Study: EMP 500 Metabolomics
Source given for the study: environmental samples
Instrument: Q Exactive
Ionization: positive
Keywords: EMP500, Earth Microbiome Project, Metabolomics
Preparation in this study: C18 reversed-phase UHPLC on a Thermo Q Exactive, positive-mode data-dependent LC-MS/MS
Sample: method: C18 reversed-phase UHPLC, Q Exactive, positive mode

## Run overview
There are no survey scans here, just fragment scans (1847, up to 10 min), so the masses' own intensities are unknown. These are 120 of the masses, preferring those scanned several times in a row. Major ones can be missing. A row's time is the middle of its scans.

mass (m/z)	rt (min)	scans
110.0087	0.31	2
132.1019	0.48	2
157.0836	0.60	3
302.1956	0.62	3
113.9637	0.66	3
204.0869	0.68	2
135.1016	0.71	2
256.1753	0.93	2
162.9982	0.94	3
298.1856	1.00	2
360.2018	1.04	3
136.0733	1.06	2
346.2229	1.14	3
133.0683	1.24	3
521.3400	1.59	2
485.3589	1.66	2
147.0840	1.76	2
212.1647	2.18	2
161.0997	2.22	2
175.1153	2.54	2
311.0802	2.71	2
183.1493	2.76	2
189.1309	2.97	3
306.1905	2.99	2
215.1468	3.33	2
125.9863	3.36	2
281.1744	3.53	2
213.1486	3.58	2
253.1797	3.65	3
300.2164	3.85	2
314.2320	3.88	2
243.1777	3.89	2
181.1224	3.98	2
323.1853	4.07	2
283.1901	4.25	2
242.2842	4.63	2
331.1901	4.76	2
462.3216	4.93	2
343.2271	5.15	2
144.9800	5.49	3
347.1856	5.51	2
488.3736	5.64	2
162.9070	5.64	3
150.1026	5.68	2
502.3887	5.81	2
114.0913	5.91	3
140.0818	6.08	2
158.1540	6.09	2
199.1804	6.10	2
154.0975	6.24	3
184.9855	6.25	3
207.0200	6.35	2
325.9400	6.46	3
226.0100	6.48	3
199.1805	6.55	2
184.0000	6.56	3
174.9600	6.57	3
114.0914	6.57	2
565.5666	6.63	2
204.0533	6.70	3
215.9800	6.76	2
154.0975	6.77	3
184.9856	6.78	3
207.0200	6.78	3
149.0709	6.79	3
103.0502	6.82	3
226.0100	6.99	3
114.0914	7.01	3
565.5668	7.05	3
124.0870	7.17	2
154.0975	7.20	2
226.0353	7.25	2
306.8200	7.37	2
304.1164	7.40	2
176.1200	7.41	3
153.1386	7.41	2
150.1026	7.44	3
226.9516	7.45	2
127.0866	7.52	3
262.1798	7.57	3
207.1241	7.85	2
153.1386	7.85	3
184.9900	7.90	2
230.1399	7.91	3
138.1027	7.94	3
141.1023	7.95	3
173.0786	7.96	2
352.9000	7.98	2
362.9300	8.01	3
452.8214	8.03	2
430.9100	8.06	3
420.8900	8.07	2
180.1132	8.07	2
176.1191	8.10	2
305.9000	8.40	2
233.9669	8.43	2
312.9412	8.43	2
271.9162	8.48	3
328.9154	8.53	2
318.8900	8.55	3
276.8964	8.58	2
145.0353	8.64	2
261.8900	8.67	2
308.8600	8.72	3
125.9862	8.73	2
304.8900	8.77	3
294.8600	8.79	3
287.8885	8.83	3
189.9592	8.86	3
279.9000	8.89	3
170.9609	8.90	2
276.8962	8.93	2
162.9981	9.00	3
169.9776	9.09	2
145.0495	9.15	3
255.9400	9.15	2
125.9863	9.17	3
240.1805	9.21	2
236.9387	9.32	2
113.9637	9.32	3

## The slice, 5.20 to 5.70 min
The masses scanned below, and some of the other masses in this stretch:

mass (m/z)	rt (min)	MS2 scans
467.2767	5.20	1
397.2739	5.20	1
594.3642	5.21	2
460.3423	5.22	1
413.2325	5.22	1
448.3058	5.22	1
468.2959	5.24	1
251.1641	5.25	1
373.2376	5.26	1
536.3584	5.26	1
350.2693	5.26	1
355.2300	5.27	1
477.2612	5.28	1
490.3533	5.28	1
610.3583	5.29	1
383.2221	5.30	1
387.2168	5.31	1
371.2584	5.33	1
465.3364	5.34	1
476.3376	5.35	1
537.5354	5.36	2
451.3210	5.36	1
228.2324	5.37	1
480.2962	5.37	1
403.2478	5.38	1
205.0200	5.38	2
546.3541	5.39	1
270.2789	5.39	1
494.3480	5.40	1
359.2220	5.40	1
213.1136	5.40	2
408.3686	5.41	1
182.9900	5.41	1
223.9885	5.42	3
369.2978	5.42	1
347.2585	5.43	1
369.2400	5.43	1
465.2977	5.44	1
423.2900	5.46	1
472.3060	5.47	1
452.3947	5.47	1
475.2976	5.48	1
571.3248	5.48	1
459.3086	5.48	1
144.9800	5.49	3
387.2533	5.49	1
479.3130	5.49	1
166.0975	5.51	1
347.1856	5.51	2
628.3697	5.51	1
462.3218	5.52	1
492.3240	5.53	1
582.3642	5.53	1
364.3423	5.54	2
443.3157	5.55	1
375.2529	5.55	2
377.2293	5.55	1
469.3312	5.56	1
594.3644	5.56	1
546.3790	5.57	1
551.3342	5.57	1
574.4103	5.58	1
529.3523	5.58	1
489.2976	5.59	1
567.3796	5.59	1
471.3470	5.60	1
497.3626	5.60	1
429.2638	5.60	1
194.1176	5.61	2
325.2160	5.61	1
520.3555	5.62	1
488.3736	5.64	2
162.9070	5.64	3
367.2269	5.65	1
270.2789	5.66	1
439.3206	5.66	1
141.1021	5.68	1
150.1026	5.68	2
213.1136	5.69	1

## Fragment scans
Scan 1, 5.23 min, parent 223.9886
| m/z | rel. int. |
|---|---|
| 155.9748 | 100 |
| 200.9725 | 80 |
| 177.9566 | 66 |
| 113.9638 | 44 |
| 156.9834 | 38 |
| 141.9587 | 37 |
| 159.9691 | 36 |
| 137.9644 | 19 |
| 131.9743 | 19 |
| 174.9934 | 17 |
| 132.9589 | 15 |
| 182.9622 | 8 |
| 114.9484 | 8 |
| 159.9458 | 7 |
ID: Likely inorganic or metal-containing ion.

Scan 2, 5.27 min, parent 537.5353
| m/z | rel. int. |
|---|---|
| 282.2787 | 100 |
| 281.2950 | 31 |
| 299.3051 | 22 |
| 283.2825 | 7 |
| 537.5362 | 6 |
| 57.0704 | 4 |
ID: [M+H]+ of C34H68N2O2; a weak lead is N-[2-(hexadecanoylamino)ethyl]hexadecanamide, CCCCCCCCCCCCCCCC(=O)NCCNC(=O)CCCCCCCCCCCCCCC or something close to it. Likely class: Fatty Acyls.
Annotated peaks:
  57.0704 = C4H9+
  281.2950 = C18H37N2+
  282.2787 = C18H36NO+
  299.3051 = C18H39N2O+
  537.5362 = precursor

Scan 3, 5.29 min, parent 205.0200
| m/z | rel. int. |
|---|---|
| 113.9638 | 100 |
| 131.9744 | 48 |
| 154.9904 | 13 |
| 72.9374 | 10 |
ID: Likely inorganic or metal-containing ion.

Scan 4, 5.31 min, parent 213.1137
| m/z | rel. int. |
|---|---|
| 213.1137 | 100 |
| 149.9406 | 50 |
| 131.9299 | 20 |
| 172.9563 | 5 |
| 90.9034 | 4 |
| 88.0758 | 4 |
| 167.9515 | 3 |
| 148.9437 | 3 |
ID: Likely inorganic or metal-containing ion.

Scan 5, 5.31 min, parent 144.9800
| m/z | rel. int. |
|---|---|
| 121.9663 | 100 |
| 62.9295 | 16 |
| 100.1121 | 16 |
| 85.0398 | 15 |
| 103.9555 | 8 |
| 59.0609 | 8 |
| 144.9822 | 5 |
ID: Likely inorganic or metal-containing ion. This scan alone may not settle the call.

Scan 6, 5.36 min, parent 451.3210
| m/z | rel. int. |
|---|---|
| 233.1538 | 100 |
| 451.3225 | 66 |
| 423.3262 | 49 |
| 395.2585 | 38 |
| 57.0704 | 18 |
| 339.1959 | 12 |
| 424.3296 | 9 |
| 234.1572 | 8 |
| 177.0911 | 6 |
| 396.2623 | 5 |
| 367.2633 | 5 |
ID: Likely formula C30H42O3 ([M+H]+, ion C30H43O3+).
Possible structures for C30H42O3 [M+H]+ (probability):
  CC(C)(C)C1=CC(=CC(=O)c2cc(C(C)(C)C)c(O)c(C(C)(C)C)c2)C=C(C(C)(C)C)C1=O 0.39
  CC(C)(C)c1cc2c(c(C(C)(C)C)c1)OC(=O)C2c1cc(C(C)(C)C)c(O)c(C(C)(C)C)c1 0.06
  CC(C)(C)c1cc2c(c(C(C)(C)C)c1)OC1OC2Oc2c1cc(C(C)(C)C)cc2C(C)(C)C 0.06
  not listed 0.49
Annotated peaks:
  57.0704 = C4H9+
  177.0911 = C11H13O2+
  233.1538 = C15H21O2+
  339.1959 = C22H27O3+
  367.2633 = C25H35O2+ loss of C5H8O
  395.2585 = C26H35O3+ loss of C4H8
  423.3262 = C29H43O2+ loss of CO
  451.3225 = precursor

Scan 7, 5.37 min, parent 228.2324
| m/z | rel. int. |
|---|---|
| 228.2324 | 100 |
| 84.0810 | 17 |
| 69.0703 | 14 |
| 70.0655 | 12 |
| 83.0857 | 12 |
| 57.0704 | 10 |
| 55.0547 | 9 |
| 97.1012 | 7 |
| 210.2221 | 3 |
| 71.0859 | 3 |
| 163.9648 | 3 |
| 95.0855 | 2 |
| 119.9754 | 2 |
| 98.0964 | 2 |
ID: Composition C14H30NO+; not identified further.
Annotated peaks:
  55.0547 = C4H7+
  57.0704 = C4H9+
  69.0703 = C5H9+
  70.0655 = C4H8N+
  71.0859 = C5H11+
  83.0857 = C6H11+
  84.0810 = C5H10N+
  95.0855 = C7H11+
  97.1012 = C7H13+
  98.0964 = C6H12N+
  210.2221 = C14H28N+ loss of H2O
  228.2324 = precursor

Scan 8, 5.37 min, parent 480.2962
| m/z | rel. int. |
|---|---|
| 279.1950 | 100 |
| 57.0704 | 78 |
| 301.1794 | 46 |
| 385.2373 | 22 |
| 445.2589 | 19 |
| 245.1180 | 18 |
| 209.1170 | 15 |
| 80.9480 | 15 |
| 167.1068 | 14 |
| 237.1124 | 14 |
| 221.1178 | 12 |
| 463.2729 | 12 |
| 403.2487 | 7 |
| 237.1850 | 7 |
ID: Likely formula C26H38O7 ([M+NH4]+, ion C26H42NO7+).
Annotated peaks:
  57.0704 = C4H9+
  167.1068 = C10H15O2+
  209.1170 = C12H17O3+
  221.1178 = C13H17O3+
  237.1124 = C13H17O4+
  237.1850 = C15H25O2+
  245.1180 = C15H17O3+
  279.1950 = C17H27O3+
  301.1794 = C19H25O3+
  385.2373 = C24H33O4+
  403.2487 = C24H35O5+ loss of C2H7NO2
  445.2589 = C26H37O6+ loss of H2O + NH3

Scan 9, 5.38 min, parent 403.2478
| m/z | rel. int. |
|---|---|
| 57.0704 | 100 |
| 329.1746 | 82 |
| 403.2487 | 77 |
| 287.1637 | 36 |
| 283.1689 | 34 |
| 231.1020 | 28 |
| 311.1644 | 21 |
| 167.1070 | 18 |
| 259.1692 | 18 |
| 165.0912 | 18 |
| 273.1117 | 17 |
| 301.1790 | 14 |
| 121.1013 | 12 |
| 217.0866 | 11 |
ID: Composition C24H35O5+; not identified further.
Annotated peaks:
  57.0704 = C4H9+
  121.1013 = C9H13+
  165.0912 = C10H13O2+
  167.1070 = C10H15O2+
  217.0866 = C13H13O3+
  231.1020 = C14H15O3+
  259.1692 = C17H23O2+
  273.1117 = C16H17O4+
  283.1689 = C19H23O2+
  287.1637 = C18H23O3+
  301.1790 = C19H25O3+
  329.1746 = C20H25O4+ loss of C4H10O
  403.2487 = precursor

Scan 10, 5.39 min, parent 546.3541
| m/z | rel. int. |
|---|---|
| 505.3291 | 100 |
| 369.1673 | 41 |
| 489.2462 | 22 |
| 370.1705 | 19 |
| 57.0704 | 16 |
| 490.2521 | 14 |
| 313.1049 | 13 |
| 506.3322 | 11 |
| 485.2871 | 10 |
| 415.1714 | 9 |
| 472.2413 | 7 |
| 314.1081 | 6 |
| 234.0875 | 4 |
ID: Composition C26H54NNaO7P+; not identified further. This ion alone may not settle the call.

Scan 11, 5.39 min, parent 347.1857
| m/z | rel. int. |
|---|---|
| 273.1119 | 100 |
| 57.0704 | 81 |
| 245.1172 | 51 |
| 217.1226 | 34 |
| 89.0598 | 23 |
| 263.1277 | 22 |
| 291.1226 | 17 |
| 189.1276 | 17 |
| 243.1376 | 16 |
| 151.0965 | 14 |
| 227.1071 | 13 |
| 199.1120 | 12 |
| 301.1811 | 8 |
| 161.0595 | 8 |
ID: Composition C20H27O5+; not identified further.
Annotated peaks:
  57.0704 = C4H9+
  151.0965 = C6H15O4+
  161.0595 = C10H9O2+
  189.1276 = C13H17O+
  199.1120 = C14H15O+
  217.1226 = C14H17O2+
  227.1071 = C15H15O2+
  243.1376 = C16H19O2+
  245.1172 = C15H17O3+
  263.1277 = C15H19O4+ loss of C5H8O
  273.1119 = C16H17O4+ loss of C4H10O
  291.1226 = C16H19O5+ loss of C4H8
  301.1811 = C19H25O3+ loss of CH2O2

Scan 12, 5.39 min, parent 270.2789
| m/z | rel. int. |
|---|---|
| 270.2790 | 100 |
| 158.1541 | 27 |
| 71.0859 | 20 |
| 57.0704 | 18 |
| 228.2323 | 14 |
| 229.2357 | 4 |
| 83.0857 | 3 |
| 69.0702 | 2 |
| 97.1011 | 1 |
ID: Likely formula C17H35NO ([M+H]+, ion C17H36NO+).
Annotated peaks:
  57.0704 = C4H9+
  69.0702 = C5H9+
  71.0859 = C5H11+
  83.0857 = C6H11+
  97.1011 = C7H13+
  158.1541 = C9H20NO+
  228.2323 = C14H30NO+ loss of C3H6
  270.2790 = precursor

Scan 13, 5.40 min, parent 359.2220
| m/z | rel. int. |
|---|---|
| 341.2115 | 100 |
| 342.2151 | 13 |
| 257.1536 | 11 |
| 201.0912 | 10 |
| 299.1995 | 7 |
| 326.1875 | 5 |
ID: Likely formula C22H30O4 ([M+H]+, ion C22H31O4+). Likely class: Benzopyrans.
Possible structures for C22H30O4 [M+H]+ (probability):
  delta(9)-Tetrahydrocannabinolic acid, CCCCCc1cc2c(c(O)c1C(=O)O)C1C=C(C)CCC1C(C)(C)O2 0.44
  CCCCCc1cc2c(c(O)c1C(=O)O)C1C3C(CCC3(C)O2)C1(C)C 0.12
  CCCCCc1cc2c3c(c1C(=O)O)OC1(C)CCC(C3C1)C(C)(C)O2 0.08
  Thca-b, CCCCCc1cc(O)c2c(c1C(=O)O)OC(C)(C)C1CCC(C)=CC21 0.06
  CCCCc1cc2c(c(O)c1C(=O)O)C1(C)C=C(C)CCC1C(C)(C)O2 0.06
  not listed 0.24
Annotated peaks:
  201.0912 = C13H13O2+
  257.1536 = C17H21O2+
  299.1995 = C20H27O2+ loss of C2H4O2
  341.2115 = C22H29O3+ loss of H2O

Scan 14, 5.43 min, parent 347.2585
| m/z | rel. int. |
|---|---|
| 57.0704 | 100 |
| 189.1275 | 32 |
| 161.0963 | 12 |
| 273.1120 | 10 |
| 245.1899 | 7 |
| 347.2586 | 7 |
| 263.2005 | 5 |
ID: Composition C22H35O3+; not identified further.
Annotated peaks:
  57.0704 = C4H9+
  161.0963 = C11H13O+
  189.1275 = C13H17O+
  245.1899 = C17H25O+
  263.2005 = C17H27O2+ loss of C5H8O
  347.2586 = precursor

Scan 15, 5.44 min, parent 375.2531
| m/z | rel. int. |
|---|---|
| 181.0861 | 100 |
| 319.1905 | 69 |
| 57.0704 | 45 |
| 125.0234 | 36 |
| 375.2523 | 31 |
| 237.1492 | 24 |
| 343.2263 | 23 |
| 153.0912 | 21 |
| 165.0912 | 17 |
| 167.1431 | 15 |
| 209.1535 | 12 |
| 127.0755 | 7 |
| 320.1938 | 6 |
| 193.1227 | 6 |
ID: Likely formula C23H34O4 ([M+H]+, ion C23H35O4+).
Annotated peaks:
  57.0704 = C4H9+
  125.0234 = C6H5O3+
  127.0755 = C7H11O2+
  153.0912 = C9H13O2+
  165.0912 = C10H13O2+
  167.1431 = C11H19O+
  181.0861 = C10H13O3+
  193.1227 = C12H17O2+
  209.1535 = C13H21O2+
  237.1492 = C14H21O3+
  319.1905 = C19H27O4+ loss of C4H8
  343.2263 = C22H31O3+ loss of CH4O
  375.2523 = precursor

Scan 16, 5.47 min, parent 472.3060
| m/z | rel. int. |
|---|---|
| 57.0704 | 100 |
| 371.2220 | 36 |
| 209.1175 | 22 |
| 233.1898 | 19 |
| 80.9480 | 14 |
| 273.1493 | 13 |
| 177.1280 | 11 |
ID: Likely formula C28H38O5 ([M+NH4]+, ion C28H42NO5+).
Annotated peaks:
  57.0704 = C4H9+
  177.1280 = C12H17O+
  209.1175 = C12H17O3+
  233.1898 = C16H25O+
  273.1493 = C17H21O3+
  371.2220 = C23H31O4+

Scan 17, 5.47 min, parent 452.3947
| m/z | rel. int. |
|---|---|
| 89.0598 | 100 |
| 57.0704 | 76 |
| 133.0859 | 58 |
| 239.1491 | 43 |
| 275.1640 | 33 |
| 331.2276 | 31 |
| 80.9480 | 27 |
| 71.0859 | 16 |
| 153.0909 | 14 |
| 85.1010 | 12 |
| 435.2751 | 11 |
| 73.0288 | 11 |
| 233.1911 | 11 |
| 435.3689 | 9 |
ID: Likely formula C24H50O6 ([M+NH4]+, ion C24H54NO6+). Likely class: Organooxygen compounds.
Possible structures for C24H50O6 [M+NH4]+ (probability):
  CCCCCCCCCCCCCCOCCOCCOCCOCCOCCO 0.54
  not listed 0.46
Annotated peaks:
  57.0704 = C4H9+
  71.0859 = C5H11+
  73.0288 = C3H5O2+
  85.1010 = C6H13+
  153.0909 = C9H13O2+
  233.1911 = C16H25O+
  239.1491 = C10H23O6+
  435.3689 = C24H51O6+ loss of NH3

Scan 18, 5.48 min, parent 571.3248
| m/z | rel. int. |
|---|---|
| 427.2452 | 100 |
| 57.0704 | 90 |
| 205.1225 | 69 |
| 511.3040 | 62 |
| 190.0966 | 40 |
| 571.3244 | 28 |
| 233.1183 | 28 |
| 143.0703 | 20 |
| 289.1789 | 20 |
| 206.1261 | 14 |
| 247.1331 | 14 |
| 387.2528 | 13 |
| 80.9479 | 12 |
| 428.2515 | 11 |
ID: Likely formula C31H48O8 ([M+Na]+, ion C31H48NaO8+).
Annotated peaks:
  57.0704 = C4H9+
  143.0703 = C7H11O3+
  205.1225 = C13H17O2+
  233.1183 = C14H17O3+
  247.1331 = C15H19O3+
  427.2452 = C24H36NaO5+
  511.3040 = C29H44NaO6+ loss of C2H4O2
  571.3244 = precursor

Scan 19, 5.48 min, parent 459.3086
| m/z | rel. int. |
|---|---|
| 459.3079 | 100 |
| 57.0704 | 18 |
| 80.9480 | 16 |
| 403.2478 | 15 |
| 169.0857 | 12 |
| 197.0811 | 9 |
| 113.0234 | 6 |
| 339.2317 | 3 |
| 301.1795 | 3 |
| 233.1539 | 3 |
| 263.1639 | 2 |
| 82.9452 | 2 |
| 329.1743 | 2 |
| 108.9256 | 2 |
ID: Precursor loses C4H8 to 403.2478. Fragments with one fitting formula: 113.0234 C5H5O3+, 57.0704 C4H9+.

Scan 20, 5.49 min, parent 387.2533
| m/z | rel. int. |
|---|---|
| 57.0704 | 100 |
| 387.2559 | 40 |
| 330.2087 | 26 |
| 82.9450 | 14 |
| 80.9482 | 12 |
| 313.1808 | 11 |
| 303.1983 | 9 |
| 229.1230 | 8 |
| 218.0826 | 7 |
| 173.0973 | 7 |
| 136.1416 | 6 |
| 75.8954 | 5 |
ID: Tentative composition C24H35O4+.
Annotated peaks:
  57.0704 = C4H9+
  229.1230 = C15H17O2+
  313.1808 = C20H25O3+ loss of C4H10O
  387.2559 = precursor

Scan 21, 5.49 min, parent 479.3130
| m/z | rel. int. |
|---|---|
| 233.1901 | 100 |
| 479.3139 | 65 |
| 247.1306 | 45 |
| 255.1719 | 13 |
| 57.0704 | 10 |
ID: Likely formula C29H44O4 ([M+Na]+, ion C29H44NaO4+). This scan alone may not settle the call.
Annotated peaks:
  57.0704 = C4H9+
  233.1901 = C16H25O+
  247.1306 = C13H20NaO3+
  255.1719 = C16H24NaO+
  479.3139 = precursor

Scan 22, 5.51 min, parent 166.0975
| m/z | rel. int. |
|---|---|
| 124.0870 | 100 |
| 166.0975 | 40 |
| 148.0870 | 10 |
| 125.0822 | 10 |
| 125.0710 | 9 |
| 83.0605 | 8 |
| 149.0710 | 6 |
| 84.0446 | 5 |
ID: Likely formula C8H11N3O ([M+H]+, ion C8H12N3O+).
Possible structures for C8H11N3O [M+H]+ (probability):
  N-(2,5-dimethylpyrimidin-4-yl)acetamide, CC(=O)Nc1nc(C)ncc1C (in silico) 0.09
  CC(=O)Nc1cnc(C)nc1C (in silico) 0.04
  CC(=O)Nc1nc(C)cnc1C (in silico) 0.04
  not listed 0.83
Annotated peaks:
  83.0605 = C4H7N2+ loss of C4H5NO
  84.0446 = C4H6NO+ loss of C4H6N2
  124.0870 = C6H10N3+ loss of C2H2O
  125.0710 = C6H9N2O+ loss of C2H3N
  148.0870 = C8H10N3+ loss of H2O
  149.0710 = C8H9N2O+ loss of NH3
  166.0975 = precursor

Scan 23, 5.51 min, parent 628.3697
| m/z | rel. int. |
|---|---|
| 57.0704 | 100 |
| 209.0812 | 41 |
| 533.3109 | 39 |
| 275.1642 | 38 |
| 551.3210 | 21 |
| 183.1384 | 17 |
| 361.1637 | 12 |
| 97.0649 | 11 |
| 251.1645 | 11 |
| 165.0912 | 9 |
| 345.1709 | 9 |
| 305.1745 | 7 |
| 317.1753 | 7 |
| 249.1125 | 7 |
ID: Likely formula C32H50O11 ([M+NH4]+, ion C32H54NO11+).
Annotated peaks:
  57.0704 = C4H9+
  97.0649 = C6H9O+
  165.0912 = C10H13O2+
  183.1384 = C11H19O2+
  209.0812 = C11H13O4+
  249.1125 = C14H17O4+
  251.1645 = C15H23O3+
  275.1642 = C17H23O3+
  305.1745 = C18H25O4+
  317.1753 = C19H25O4+
  345.1709 = C20H25O5+
  533.3109 = C30H45O8+
  551.3210 = C30H47O9+ loss of C2H7NO2

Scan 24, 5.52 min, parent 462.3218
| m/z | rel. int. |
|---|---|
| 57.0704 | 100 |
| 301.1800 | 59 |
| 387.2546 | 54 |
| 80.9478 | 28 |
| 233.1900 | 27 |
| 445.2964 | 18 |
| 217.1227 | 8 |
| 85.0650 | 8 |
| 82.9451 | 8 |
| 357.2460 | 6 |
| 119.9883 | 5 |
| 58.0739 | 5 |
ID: Composition C27H44NO5+; not identified further.
Annotated peaks:
  57.0704 = C4H9+
  85.0650 = C5H9O+
  217.1227 = C14H17O2+
  233.1900 = C16H25O+
  301.1800 = C19H25O3+
  387.2546 = C24H35O4+ loss of C3H9NO
  445.2964 = C27H41O5+ loss of NH3

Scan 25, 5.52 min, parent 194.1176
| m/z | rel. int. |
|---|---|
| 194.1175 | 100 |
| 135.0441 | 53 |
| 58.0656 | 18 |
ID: Likely formula C11H16NO2 ([M]+, ion C11H16NO2+).
Possible structures for C11H16NO2 [M]+ (probability):
  (4-carboxyphenyl)methyl-trimethylazanium, C[N+](C)(C)Cc1ccc(C(=O)O)cc1 0.57
  (3-carboxyphenyl)methyl-trimethylazanium, C[N+](C)(C)Cc1cccc(C(=O)O)c1 0.06
  not listed 0.37
Annotated peaks:
  58.0656 = C3H8N+
  135.0441 = C8H7O2+ loss of C3H9N
  194.1175 = precursor

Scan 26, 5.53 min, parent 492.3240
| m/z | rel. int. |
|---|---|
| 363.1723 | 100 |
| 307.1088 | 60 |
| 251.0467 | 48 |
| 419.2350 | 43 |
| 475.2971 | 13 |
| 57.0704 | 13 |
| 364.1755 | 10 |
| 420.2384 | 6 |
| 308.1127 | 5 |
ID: [M+NH4]+ of C28H43O4P; best candidate, uncertain: bis(2,4-ditert-butylphenyl) hydrogen phosphate, CC(C)(C)c1ccc(OP(=O)(O)Oc2ccc(C(C)(C)C)cc2C(C)(C)C)c(C(C)(C)C)c1. Likely class: Organic phosphoric acids and derivatives.
Possible structures for C28H43O4P [M+NH4]+ (probability):
  bis(2,4-ditert-butylphenyl) hydrogen phosphate, CC(C)(C)c1ccc(OP(=O)(O)Oc2ccc(C(C)(C)C)cc2C(C)(C)C)c(C(C)(C)C)c1 0.64
  bis(2,6-ditert-butylphenyl) hydrogen phosphate, CC(C)(C)c1cccc(C(C)(C)C)c1OP(=O)(O)Oc1c(C(C)(C)C)cccc1C(C)(C)C 0.04
  bis(3,5-ditert-butylphenyl) hydrogen phosphate, CC(C)(C)c1cc(OP(=O)(O)Oc2cc(C(C)(C)C)cc(C(C)(C)C)c2)cc(C(C)(C)C)c1 0.03
  not listed 0.29
Annotated peaks:
  57.0704 = C4H9+
  251.0467 = C12H12O4P+
  307.1088 = C16H20O4P+
  363.1723 = C20H28O4P+
  419.2350 = C24H36O4P+ loss of C4H11N
  475.2971 = C28H44O4P+ loss of NH3

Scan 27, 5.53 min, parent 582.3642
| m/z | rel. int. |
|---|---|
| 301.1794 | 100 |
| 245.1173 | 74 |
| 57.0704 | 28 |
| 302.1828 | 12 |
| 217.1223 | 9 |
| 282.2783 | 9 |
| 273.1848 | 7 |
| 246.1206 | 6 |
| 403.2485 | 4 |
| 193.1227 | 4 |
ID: Tentative composition C31H52NO9+. This ion alone may not settle the call.
Annotated peaks:
  57.0704 = C4H9+
  193.1227 = C12H17O2+
  217.1223 = C14H17O2+
  245.1173 = C15H17O3+
  273.1848 = C18H25O2+
  282.2783 = C18H36NO+
  301.1794 = C19H25O3+
  403.2485 = C24H35O5+

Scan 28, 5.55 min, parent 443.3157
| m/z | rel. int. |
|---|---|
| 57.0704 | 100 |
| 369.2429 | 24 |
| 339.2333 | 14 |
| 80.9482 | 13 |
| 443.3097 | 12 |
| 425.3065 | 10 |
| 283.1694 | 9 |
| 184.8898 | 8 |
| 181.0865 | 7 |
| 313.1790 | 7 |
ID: Composition C28H43O4+; not identified further.
Annotated peaks:
  57.0704 = C4H9+
  181.0865 = C10H13O3+
  283.1694 = C19H23O2+
  313.1790 = C20H25O3+
  339.2333 = C23H31O2+
  369.2429 = C24H33O3+ loss of C4H10O
  425.3065 = C28H41O3+ loss of H2O

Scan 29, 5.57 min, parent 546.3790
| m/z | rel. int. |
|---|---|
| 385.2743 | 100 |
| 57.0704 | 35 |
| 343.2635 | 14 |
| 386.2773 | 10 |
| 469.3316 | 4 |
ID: Likely formula C32H48O6 ([M+NH4]+, ion C32H52NO6+). Likely class: Prenol lipids.
Annotated peaks:
  57.0704 = C4H9+
  343.2635 = C23H35O2+
  385.2743 = C25H37O3+
  469.3316 = C30H45O4+ loss of C2H7NO2

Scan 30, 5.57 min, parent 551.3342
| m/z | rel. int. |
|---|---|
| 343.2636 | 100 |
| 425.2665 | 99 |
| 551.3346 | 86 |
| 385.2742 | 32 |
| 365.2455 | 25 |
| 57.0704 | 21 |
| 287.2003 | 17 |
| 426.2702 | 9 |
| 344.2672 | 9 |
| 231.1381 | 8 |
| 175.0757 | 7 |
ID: Comes out with scan 29, and the two masses fit one molecule, C32H48O6, as [M+NH4]+ there and [M+Na]+ here. So this ion is probably C32H48NaO6+.
Annotated peaks:
  57.0704 = C4H9+
  175.0757 = C11H11O2+
  231.1381 = C15H19O2+
  287.2003 = C19H27O2+
  343.2636 = C23H35O2+
  365.2455 = C23H34NaO2+
  385.2742 = C25H37O3+
  425.2665 = C25H38NaO4+
  551.3346 = precursor

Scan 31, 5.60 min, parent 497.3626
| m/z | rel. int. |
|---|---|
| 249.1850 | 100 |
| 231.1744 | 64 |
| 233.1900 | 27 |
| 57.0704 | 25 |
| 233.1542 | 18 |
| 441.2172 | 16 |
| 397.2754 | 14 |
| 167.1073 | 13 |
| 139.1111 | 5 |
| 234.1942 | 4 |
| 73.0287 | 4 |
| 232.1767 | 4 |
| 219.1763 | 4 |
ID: Composition C32H49O4+; not identified further.
Annotated peaks:
  57.0704 = C4H9+
  73.0287 = C3H5O2+
  139.1111 = C9H15O+
  167.1073 = C10H15O2+
  231.1744 = C16H23O+
  233.1542 = C15H21O2+
  233.1900 = C16H25O+
  249.1850 = C16H25O2+
  397.2754 = C26H37O3+

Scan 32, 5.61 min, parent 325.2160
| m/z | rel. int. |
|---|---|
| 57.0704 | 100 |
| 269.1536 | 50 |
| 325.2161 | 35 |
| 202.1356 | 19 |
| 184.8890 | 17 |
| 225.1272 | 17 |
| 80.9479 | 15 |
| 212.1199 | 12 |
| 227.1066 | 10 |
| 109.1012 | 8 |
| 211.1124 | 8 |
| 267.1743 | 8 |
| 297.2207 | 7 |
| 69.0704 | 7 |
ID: Composition C22H29O2+; not identified further.
Annotated peaks:
  57.0704 = C4H9+
  69.0704 = C5H9+
  109.1012 = C8H13+
  202.1356 = C14H18O+•
  211.1124 = C15H15O+
  212.1199 = C15H16O+•
  225.1272 = C16H17O+
  227.1066 = C15H15O2+ loss of C7H14
  267.1743 = C19H23O+ loss of C3H6O
  269.1536 = C18H21O2+ loss of C4H8
  297.2207 = C21H29O+ loss of CO
  325.2161 = precursor

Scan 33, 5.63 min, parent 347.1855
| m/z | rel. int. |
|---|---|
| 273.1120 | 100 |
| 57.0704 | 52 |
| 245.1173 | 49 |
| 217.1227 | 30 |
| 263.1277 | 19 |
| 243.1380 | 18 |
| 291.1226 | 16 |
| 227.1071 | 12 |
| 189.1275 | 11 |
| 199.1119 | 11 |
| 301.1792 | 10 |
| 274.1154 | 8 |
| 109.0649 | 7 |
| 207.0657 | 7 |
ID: Composition C20H27O5+; not identified further.
Annotated peaks:
  57.0704 = C4H9+
  109.0649 = C7H9O+
  189.1275 = C13H17O+
  199.1119 = C14H15O+
  207.0657 = C11H11O4+
  217.1227 = C14H17O2+
  227.1071 = C15H15O2+
  243.1380 = C16H19O2+
  245.1173 = C15H17O3+
  263.1277 = C15H19O4+ loss of C5H8O
  273.1120 = C16H17O4+ loss of C4H10O
  291.1226 = C16H19O5+ loss of C4H8
  301.1792 = C19H25O3+ loss of CH2O2

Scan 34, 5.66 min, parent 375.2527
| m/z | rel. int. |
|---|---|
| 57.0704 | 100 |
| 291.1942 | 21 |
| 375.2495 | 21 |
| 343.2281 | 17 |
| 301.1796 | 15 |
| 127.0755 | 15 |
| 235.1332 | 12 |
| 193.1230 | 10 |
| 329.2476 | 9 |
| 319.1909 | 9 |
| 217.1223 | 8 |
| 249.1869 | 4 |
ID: Composition C23H35O4+; not identified further.
Annotated peaks:
  57.0704 = C4H9+
  127.0755 = C7H11O2+
  193.1230 = C12H17O2+
  217.1223 = C14H17O2+
  235.1332 = C14H19O3+
  291.1942 = C18H27O3+ loss of C5H8O
  301.1796 = C19H25O3+ loss of C4H10O
  319.1909 = C19H27O4+ loss of C4H8
  329.2476 = C22H33O2+ loss of CH2O2
  343.2281 = C22H31O3+ loss of CH4O
  375.2495 = precursor

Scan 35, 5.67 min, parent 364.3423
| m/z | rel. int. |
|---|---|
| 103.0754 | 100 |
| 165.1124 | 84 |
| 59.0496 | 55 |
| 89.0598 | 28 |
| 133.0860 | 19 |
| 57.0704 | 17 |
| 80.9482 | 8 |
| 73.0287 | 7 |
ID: Likely formula C20H42O4 ([M+NH4]+, ion C20H46NO4+). Likely class: Organooxygen compounds.
Possible structures for C20H42O4 [M+NH4]+ (probability):
  1-[2-[2-(2-methoxyethoxy)ethoxy]ethoxy]tridecane, CCCCCCCCCCCCCOCCOCCOCCOC 0.49
  CCCCCCCCCCCC(C)OCCOCCOCCOC (in silico) 0.04
  not listed 0.47
Annotated peaks:
  57.0704 = C4H9+
  59.0496 = C3H7O+
  73.0287 = C3H5O2+
  103.0754 = C5H11O2+
  165.1124 = C7H17O4+

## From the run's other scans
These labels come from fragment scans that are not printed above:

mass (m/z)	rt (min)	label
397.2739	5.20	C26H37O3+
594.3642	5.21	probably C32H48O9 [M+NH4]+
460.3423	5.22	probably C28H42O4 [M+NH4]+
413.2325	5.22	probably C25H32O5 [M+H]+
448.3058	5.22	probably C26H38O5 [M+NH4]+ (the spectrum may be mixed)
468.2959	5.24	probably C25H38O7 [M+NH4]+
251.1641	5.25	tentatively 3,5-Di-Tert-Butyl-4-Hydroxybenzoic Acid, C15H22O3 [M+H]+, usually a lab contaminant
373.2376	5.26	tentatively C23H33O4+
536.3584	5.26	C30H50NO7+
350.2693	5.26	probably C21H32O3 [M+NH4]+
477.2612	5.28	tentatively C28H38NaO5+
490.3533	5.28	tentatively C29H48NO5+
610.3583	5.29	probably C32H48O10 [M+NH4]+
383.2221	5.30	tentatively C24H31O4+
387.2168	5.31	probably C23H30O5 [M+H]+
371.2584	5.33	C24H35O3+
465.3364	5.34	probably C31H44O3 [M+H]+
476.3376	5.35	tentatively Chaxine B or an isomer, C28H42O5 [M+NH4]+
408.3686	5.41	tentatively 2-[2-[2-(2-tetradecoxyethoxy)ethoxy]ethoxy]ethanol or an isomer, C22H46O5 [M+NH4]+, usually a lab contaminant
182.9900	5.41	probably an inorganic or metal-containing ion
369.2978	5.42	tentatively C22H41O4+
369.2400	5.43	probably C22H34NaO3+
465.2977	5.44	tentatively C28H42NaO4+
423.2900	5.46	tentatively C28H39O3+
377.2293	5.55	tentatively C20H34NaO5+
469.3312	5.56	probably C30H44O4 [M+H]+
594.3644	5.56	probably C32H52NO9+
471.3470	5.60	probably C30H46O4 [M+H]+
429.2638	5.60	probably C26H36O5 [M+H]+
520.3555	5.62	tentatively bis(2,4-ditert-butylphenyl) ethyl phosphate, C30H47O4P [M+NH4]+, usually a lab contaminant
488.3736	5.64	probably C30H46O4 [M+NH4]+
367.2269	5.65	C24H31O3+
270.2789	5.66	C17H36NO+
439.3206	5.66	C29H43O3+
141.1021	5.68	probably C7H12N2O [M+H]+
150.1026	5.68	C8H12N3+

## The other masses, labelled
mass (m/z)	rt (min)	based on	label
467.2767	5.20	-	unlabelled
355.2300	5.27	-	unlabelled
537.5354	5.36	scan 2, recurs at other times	tentatively N-[2-(hexadecanoylamino)ethyl]hexadecanamide or an isomer, C34H68N2O2 [M+H]+, usually a lab contaminant (perhaps background, or a peak's tail)
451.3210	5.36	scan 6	probably C30H42O3 [M+H]+
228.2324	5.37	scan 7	C14H30NO+
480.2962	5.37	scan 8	probably C26H38O7 [M+NH4]+
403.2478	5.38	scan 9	C24H35O5+
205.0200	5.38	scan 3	probably an inorganic or metal-containing ion
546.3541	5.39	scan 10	probably C26H54NNaO7P+
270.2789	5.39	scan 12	probably C17H35NO [M+H]+
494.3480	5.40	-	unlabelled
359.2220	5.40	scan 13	probably C22H30O4 [M+H]+
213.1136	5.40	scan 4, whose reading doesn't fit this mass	unlabelled
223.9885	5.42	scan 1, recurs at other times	probably an inorganic or metal-containing ion (perhaps background, or a peak's tail)
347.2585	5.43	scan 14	C22H35O3+
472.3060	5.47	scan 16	probably C28H38O5 [M+NH4]+
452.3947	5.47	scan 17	probably C24H50O6 [M+NH4]+
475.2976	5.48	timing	probably [M+H]+ of the molecule that gives 492.3240 (C28H43O4P), usually a lab contaminant
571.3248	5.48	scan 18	probably C31H48O8 [M+Na]+
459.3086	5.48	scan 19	unlabelled
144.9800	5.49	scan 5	probably an inorganic or metal-containing ion
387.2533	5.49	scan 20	tentatively C24H35O4+
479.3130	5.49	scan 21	probably C29H44O4 [M+Na]+
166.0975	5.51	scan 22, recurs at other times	probably C8H11N3O [M+H]+ (perhaps background, or a peak's tail)
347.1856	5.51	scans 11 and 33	C20H27O5+
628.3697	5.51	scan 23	probably C32H50O11 [M+NH4]+
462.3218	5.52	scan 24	C27H44NO5+
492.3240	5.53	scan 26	tentatively bis(2,4-ditert-butylphenyl) hydrogen phosphate, C28H43O4P [M+NH4]+, usually a lab contaminant
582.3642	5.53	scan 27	tentatively C31H52NO9+
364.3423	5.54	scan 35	probably C20H42O4 [M+NH4]+
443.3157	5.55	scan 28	C28H43O4+
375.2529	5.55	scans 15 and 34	probably C23H34O4 [M+H]+
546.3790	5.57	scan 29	probably C32H48O6 [M+NH4]+
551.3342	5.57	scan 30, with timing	probably [M+Na]+ of the molecule that gives 546.3790 (C32H48O6)
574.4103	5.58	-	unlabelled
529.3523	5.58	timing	probably [M+H]+ of the molecule that gives 546.3790 (C32H48O6)
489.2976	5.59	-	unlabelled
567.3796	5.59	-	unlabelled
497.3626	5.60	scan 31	C32H49O4+
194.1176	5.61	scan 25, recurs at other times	probably C11H16NO2 [M]+ (perhaps background, or a peak's tail)
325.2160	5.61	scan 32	C22H29O2+
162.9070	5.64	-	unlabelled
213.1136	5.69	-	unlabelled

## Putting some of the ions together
- At 5.53 min, 2 masses probably come from one molecule, tentatively bis(2,4-ditert-butylphenyl) hydrogen phosphate (C28H43O4P), usually a lab contaminant: 492.3240 [M+NH4]+ and 475.2976 [M+H]+.
- At 5.57 min, 3 masses probably come from one molecule, C32H48O6: 546.3790 [M+NH4]+, 529.3523 [M+H]+ and 551.3342 [M+Na]+.